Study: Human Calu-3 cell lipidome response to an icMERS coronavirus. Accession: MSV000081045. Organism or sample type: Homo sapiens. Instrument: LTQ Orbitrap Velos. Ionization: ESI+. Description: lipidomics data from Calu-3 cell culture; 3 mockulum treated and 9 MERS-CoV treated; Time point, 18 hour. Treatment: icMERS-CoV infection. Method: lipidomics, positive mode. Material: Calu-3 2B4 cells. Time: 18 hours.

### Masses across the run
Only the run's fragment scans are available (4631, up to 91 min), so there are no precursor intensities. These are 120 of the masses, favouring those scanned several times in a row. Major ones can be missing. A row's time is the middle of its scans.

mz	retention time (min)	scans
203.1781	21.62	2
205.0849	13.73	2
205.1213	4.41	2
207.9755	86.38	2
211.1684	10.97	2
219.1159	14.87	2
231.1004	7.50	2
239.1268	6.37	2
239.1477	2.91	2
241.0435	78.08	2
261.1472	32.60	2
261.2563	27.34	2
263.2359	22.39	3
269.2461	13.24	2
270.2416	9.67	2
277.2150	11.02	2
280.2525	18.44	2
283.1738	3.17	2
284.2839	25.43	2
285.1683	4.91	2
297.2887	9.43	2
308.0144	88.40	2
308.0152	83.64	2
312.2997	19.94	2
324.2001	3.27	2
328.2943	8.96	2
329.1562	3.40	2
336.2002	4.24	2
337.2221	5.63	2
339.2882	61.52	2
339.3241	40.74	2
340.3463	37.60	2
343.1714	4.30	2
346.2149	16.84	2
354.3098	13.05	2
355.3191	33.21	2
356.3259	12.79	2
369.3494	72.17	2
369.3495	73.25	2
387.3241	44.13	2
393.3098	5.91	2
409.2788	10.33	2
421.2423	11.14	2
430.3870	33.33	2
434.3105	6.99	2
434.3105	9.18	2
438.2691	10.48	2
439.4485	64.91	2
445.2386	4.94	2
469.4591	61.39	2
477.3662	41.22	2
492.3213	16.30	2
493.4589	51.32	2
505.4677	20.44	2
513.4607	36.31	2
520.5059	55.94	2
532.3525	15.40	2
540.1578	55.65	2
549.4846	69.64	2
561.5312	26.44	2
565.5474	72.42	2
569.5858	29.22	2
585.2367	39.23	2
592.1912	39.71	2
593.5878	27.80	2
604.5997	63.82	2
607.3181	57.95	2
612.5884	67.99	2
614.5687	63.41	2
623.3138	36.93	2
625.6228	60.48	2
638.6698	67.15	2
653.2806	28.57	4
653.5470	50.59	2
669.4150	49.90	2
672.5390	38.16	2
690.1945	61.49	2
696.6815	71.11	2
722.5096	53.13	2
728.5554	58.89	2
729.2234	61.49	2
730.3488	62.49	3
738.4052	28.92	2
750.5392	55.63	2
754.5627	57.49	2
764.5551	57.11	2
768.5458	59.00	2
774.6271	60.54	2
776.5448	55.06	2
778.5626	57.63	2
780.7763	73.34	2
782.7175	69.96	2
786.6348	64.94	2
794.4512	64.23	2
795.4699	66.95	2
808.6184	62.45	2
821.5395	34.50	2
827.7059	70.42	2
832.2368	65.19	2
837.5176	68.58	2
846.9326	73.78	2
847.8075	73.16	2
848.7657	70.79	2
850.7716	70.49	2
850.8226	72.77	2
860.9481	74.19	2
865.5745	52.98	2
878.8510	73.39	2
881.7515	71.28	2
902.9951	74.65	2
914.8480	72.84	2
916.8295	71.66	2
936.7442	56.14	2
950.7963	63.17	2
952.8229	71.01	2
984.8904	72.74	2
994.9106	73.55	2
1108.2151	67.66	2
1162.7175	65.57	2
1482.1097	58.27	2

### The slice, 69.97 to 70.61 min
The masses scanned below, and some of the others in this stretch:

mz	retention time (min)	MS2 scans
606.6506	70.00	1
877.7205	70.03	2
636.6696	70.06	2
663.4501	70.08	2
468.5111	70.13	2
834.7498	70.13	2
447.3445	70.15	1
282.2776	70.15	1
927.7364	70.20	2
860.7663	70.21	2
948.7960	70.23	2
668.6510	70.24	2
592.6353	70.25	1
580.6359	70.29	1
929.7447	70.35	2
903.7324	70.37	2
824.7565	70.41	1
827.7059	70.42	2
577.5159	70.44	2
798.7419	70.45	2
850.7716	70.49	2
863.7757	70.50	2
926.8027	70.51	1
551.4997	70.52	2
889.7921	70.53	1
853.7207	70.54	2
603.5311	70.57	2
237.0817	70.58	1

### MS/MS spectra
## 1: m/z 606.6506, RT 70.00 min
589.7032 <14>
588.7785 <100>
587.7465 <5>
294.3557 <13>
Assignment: Reads as inorganic or metal-containing ion. This scan alone may not settle the call.

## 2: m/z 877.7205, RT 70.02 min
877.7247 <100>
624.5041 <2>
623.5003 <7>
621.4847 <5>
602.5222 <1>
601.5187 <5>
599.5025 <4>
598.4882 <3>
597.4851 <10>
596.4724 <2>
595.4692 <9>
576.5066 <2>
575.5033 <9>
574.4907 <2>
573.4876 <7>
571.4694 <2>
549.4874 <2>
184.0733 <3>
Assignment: C55H98NaO6+; most likely C55H98O6 as [M+Na]+. No structure assigned. Likely class: Glycerolipids.

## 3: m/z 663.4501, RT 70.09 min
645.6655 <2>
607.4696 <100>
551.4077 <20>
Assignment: Ion formula C42H64O4P+; adduct and structure open. This scan alone may not settle the call.

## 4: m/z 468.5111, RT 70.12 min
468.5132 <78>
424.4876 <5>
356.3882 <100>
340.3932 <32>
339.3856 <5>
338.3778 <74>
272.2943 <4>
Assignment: C31H66NO+; most likely C31H66NO as [M]+. No structure assigned.

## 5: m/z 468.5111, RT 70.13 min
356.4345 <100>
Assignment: Ion formula C31H66NO+; adduct and structure open. This scan alone may not settle the call.

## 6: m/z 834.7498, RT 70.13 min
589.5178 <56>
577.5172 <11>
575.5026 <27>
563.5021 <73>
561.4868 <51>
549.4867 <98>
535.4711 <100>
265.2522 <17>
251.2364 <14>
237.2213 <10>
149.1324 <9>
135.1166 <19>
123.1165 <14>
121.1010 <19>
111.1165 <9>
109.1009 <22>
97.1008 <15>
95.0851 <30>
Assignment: [M+NH4]+ of TG 49:2, C52H96O6 (rule-based lipid annotation). Only the total of carbons and double bonds is known.

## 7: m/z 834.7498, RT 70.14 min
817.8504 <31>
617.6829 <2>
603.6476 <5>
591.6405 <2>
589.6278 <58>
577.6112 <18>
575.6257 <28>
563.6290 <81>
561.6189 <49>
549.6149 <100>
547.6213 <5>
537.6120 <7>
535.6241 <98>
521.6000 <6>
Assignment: Ion formula C52H100NO6+; adduct and structure open. This scan alone may not settle the call.

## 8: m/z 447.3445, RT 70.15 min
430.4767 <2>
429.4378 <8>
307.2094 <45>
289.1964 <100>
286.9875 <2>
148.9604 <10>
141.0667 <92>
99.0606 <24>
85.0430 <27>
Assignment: Best ion formula, uncertain: C28H47O4+. This scan alone may not settle the call. Some main peaks are unassigned, so the spectrum may be mixed.

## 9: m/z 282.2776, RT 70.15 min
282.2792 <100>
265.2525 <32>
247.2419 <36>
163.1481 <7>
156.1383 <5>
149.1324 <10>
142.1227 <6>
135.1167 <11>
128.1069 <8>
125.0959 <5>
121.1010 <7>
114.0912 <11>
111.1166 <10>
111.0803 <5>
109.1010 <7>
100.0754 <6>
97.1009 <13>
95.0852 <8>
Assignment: Mass differences fit NH3 to 265.2525, H2O + NH3 to 247.2419. Tentatively the lipid FA 18:1 amide (C18H35NO, [M+H]+).

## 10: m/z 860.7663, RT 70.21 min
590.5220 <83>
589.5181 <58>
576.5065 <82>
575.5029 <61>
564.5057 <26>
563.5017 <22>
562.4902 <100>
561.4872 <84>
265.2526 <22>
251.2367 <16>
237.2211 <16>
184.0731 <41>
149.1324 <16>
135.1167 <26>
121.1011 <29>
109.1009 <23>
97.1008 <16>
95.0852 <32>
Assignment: Lipid: TG 51:3 (C54H98O6, [M+NH4]+). Only the total of carbons and double bonds is known.

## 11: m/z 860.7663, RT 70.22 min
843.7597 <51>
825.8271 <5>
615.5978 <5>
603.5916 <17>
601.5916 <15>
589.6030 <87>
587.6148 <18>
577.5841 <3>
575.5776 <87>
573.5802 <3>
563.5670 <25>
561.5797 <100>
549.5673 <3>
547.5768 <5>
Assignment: Best ion formula, uncertain: C54H102NO6+. This scan alone may not settle the call.

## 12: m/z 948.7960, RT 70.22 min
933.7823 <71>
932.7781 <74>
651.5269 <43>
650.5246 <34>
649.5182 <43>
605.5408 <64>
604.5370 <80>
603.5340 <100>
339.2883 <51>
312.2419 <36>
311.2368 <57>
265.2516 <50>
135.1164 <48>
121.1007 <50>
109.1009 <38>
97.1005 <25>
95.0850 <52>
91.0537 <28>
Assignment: [M+NH4]+ of TG 58:8, C61H102O6 (rule-based lipid annotation).

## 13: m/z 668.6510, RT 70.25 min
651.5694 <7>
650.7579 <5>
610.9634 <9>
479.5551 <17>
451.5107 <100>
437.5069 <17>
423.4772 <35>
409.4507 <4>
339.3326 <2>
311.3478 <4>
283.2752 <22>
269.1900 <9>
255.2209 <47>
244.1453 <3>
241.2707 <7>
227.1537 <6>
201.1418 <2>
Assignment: Best ion formula, uncertain: C42H86NO4+.

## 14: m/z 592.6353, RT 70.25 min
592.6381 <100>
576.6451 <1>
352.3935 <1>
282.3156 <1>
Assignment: Ion formula C40H82NO+; adduct and structure open.

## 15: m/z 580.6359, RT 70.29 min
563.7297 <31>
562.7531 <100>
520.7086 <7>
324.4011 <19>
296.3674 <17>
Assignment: Reads as inorganic or metal-containing ion. This scan alone may not settle the call.

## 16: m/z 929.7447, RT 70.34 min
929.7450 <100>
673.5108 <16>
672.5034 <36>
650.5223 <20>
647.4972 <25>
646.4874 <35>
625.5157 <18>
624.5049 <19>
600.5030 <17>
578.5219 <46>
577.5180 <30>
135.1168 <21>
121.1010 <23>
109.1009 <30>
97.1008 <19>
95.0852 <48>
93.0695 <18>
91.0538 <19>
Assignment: Best ion formula, uncertain: C59H100NaO6+.

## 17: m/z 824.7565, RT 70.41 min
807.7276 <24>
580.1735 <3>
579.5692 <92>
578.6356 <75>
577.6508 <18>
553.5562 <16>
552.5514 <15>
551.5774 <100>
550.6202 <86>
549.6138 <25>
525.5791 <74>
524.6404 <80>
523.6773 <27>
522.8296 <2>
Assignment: Best ion formula, uncertain: C51H100NO6+. The selected precursor is its M+2 isotope peak.

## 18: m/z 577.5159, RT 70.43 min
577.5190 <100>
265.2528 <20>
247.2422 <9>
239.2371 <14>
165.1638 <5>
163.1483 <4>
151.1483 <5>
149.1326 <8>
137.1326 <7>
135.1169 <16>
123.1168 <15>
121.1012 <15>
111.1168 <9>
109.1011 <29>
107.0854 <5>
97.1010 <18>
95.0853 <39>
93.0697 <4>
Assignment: Ion formula C37H69O4+; adduct and structure open. Likely class: Glycerolipids.

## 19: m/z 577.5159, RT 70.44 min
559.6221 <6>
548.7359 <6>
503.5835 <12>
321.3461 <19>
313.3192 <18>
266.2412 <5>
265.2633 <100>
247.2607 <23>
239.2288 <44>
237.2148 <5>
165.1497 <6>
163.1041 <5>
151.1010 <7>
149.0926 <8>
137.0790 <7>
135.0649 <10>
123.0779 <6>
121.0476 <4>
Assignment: Ion formula C37H69O4+; adduct and structure open. This scan alone may not settle the call.

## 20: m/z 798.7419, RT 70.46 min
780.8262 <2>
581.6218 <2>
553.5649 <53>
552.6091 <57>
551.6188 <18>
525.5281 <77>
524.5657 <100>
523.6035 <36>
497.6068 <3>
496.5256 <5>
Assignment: Best ion formula, uncertain: C49H98NO6+. The selected precursor is its M+2 isotope peak.

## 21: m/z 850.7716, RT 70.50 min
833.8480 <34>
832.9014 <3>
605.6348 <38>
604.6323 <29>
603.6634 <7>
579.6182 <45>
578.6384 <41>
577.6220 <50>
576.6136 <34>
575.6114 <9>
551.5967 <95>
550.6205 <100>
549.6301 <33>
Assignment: Best ion formula, uncertain: C53H102NO6+. The selected precursor is its M+2 isotope peak.

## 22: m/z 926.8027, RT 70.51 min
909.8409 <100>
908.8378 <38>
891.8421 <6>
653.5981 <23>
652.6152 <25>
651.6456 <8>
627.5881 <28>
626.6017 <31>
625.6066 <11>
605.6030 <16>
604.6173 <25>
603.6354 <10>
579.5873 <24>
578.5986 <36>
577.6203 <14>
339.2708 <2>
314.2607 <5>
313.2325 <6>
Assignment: Best ion formula, uncertain: C59H106NO6+. The selected precursor is its M+2 isotope peak.

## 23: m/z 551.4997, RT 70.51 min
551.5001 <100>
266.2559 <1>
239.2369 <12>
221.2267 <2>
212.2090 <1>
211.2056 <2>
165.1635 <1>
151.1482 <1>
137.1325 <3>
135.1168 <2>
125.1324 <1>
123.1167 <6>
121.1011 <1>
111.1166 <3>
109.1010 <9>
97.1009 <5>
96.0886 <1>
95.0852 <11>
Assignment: Best ion formula, uncertain: C35H67O4+. This scan alone may not settle the call.

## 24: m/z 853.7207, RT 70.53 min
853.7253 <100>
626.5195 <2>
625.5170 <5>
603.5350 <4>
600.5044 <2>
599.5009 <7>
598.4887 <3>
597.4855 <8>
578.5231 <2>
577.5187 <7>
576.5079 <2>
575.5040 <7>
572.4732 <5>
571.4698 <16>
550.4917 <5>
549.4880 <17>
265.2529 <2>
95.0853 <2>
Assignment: Best ion formula, uncertain: C53H98NaO6+.

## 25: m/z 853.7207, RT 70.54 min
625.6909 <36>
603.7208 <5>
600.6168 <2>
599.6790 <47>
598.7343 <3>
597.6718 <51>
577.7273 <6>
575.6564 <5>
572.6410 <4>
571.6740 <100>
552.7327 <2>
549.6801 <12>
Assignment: Ion formula C53H98NaO6+; adduct and structure open. This scan alone may not settle the call.

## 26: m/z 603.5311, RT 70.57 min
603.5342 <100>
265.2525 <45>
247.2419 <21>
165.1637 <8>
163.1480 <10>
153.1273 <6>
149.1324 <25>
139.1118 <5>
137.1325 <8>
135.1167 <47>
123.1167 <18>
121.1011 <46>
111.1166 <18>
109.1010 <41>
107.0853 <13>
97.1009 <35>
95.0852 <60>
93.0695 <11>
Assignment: Ion formula C39H71O4+; adduct and structure open.

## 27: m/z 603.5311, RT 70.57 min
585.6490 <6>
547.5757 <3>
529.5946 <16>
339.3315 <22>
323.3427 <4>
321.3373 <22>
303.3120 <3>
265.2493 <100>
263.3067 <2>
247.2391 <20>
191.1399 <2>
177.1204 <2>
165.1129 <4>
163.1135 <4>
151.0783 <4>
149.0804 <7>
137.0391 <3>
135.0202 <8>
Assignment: Ion formula C39H71O4+; adduct and structure open. This scan alone may not settle the call. Some main peaks are unassigned, so the spectrum may be mixed.

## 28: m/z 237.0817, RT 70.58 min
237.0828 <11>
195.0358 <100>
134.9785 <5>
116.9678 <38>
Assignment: Reads as inorganic or metal-containing ion.

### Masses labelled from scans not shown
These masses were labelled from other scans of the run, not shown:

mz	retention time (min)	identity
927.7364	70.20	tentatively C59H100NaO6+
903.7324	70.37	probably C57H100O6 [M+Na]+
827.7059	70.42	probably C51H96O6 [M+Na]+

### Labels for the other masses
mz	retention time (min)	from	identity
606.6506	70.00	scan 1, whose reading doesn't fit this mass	unassigned
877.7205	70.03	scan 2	probably C55H98O6 [M+Na]+
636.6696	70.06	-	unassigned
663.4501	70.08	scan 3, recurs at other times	probably C42H64O4P+ (perhaps background, or a peak's tail)
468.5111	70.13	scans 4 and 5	probably C31H66NO [M]+
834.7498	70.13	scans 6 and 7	TG 49:2, C52H96O6 [M+NH4]+
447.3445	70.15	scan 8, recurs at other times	tentatively C28H47O4+ (the spectrum may be mixed) (perhaps background, or a peak's tail)
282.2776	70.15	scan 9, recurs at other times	tentatively FA 18:1 amide, C18H35NO [M+H]+, usually a lab contaminant (perhaps background, or a peak's tail)
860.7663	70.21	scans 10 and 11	TG 51:3, C54H98O6 [M+NH4]+
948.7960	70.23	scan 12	TG 58:8, C61H102O6 [M+NH4]+
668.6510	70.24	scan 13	tentatively C42H86NO4+
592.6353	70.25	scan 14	C40H82NO+
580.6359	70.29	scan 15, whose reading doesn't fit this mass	unassigned
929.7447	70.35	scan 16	perhaps an isotope peak of C59H100NaO6+
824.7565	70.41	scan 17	perhaps an isotope peak of C51H100NO6+
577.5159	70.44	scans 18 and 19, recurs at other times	C37H69O4+ (perhaps background, or a peak's tail)
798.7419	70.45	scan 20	perhaps an isotope peak of C49H98NO6+
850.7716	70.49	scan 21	perhaps an isotope peak of C53H102NO6+
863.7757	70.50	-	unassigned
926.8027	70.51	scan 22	perhaps an isotope peak of C59H106NO6+
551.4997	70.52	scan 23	tentatively C35H67O4+
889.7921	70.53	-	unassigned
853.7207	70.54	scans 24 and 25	tentatively C53H98NaO6+
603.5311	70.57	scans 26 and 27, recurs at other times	C39H71O4+ (perhaps background, or a peak's tail)
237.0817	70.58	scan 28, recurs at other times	probably an inorganic or metal-containing ion (perhaps background, or a peak's tail)